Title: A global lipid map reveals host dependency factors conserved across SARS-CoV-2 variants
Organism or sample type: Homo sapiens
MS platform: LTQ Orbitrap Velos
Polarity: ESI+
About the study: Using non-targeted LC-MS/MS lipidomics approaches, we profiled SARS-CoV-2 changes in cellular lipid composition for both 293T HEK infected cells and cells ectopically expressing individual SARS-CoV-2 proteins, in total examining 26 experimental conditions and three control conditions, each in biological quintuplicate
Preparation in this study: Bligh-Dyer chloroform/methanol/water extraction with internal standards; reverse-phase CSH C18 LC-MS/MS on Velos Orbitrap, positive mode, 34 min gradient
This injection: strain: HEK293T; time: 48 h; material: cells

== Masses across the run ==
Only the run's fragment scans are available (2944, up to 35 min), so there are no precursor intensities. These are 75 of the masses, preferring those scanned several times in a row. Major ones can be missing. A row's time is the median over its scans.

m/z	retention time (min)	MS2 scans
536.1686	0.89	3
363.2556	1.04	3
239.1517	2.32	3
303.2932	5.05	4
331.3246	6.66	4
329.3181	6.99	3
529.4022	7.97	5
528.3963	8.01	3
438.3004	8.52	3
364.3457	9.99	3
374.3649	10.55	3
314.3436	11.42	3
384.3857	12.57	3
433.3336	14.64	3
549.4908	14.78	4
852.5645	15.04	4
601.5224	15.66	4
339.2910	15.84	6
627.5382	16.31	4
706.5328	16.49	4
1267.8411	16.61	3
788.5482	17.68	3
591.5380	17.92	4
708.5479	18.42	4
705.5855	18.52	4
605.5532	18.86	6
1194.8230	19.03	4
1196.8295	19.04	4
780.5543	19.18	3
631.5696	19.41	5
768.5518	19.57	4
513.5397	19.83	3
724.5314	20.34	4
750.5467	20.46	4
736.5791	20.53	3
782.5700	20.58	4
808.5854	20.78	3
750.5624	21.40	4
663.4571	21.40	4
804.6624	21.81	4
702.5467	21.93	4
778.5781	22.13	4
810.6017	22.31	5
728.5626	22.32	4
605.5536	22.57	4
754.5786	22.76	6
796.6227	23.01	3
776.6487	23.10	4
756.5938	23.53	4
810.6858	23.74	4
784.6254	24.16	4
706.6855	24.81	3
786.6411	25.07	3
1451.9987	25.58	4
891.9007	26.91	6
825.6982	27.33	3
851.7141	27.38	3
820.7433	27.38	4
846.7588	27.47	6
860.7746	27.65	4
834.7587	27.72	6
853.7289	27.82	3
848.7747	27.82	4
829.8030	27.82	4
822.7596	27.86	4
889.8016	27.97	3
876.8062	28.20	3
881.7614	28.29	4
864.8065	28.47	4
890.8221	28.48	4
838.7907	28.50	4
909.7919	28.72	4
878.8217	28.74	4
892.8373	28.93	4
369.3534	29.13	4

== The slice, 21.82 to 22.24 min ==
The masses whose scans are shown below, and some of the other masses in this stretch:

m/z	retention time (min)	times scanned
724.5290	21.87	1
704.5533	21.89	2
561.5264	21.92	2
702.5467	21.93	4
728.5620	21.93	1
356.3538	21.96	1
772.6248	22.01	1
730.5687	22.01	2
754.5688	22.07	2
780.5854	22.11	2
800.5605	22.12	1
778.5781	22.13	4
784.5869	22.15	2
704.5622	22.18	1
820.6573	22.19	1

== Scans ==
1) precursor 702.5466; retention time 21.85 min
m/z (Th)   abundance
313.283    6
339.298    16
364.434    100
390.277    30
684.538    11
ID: Tentative composition C39H77NO7P+. Much of the strong signal is not assigned to this ion.

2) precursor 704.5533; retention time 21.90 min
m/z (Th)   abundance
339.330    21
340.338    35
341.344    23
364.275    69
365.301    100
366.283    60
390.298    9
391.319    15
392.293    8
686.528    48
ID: The ion is C39H77NO7P+. The selected precursor is its M+2 isotope peak.

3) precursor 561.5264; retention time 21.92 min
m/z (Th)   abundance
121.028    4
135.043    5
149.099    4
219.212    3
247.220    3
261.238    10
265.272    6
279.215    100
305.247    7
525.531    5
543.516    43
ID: Losses from the precursor: H2O to 543.516. Tentative composition C37H69O3+. This scan alone may not settle the call. Much of the strong signal is not assigned to this ion.

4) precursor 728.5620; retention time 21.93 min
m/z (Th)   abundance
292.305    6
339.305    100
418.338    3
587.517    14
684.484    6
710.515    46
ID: Tentative composition C41H79NO7P+. Likely class: Glycerophospholipids. This scan alone may not settle the call.

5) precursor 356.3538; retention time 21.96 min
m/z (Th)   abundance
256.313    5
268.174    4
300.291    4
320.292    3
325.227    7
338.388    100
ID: The ion is C22H46NO2+. Much of the strong signal is not assigned to this ion.

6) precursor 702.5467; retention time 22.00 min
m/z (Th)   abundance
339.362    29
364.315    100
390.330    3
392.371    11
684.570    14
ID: Tentative composition C39H77NO7P+. Likely class: Glycerophospholipids. This scan alone may not settle the call.

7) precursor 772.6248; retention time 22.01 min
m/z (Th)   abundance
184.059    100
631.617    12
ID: Tentative composition C44H87NO7P+. This scan alone may not settle the call.

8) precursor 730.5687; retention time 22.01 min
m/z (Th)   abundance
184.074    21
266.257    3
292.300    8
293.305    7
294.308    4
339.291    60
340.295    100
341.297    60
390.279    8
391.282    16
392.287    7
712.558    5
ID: Tentative composition C41H79NO7P+. The selected precursor is its M+2 isotope peak.

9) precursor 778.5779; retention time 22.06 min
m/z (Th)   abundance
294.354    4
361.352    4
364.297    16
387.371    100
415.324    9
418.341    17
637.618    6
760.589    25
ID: Tentative composition C45H81NO7P+.

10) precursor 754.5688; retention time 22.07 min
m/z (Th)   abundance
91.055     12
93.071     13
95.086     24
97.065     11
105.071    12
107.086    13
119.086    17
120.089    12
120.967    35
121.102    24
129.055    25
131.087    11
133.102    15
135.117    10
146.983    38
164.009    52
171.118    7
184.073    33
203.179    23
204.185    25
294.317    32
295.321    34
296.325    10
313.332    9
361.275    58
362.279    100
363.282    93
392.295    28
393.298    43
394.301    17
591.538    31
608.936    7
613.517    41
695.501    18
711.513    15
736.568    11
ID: By mass alone: 133.102 C10H13+, 129.055 C6H9O3+, 121.102 C9H13+, 119.086 C9H11+, 95.086 C7H11+. No formula scored well. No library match.

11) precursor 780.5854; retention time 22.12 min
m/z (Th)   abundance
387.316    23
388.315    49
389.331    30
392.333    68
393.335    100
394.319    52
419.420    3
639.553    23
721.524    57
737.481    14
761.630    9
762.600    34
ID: Tentative composition C45H81NO7P+. The selected precursor is its M+2 isotope peak.

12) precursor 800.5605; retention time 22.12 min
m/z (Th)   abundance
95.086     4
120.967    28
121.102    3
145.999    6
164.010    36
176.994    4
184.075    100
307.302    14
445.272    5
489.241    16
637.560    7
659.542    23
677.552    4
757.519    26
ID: Losses from the precursor: C2H8NO4P to 659.542. Assigned ions: 757.519 C43H75NaO7P+, 637.560 C43H73O3+, 489.241 C25H39NaO6P+, 307.302 C21H39O+, 164.010 C2H8NNaO4P+, 145.999 C2H6NNaO3P+. Tentative composition C45H80NNaO7P+. Likely class: Glycerophospholipids.

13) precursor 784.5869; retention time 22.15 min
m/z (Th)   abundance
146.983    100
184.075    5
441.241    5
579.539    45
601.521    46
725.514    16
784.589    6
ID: Losses from the precursor: C3H9N to 725.514. Tentative composition C42H84NNaO8P+. Likely class: Glycerophospholipids.

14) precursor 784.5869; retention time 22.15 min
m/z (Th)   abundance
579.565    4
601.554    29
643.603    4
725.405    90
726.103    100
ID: Tentative composition C42H84NNaO8P+. This scan alone may not settle the call. Much of the strong signal is not assigned to this ion.

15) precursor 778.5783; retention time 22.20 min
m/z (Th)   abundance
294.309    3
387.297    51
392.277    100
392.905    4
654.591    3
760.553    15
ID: The ion is C45H81NO7P+. This scan alone may not settle the call.

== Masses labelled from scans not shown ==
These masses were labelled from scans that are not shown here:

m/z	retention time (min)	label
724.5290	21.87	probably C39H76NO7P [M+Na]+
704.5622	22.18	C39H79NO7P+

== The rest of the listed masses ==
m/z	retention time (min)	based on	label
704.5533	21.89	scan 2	perhaps an isotope peak of C39H77NO7P+
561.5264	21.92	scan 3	tentatively C37H69O3+ (the spectrum may be mixed)
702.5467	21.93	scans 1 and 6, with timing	probably [M+H]+ of the molecule that gives 724.5290 (C39H76NO7P)
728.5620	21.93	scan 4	tentatively C41H79NO7P+
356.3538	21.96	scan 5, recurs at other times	probably C22H46NO2+ (the spectrum may be mixed) (perhaps background, or a peak's tail)
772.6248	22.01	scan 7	tentatively C44H87NO7P+
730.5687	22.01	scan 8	perhaps an isotope peak of C41H79NO7P+
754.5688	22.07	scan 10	no label
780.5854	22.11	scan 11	perhaps an isotope peak of C45H81NO7P+
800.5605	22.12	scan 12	tentatively C45H80NNaO7P+
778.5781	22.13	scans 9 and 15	tentatively C45H81NO7P+
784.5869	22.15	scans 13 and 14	tentatively C42H84NNaO8P+
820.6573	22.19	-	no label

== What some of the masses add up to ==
- At 21.87 min, 2 masses probably come from one molecule, C39H76NO7P: 724.5290 [M+Na]+ and 702.5467 [M+H]+.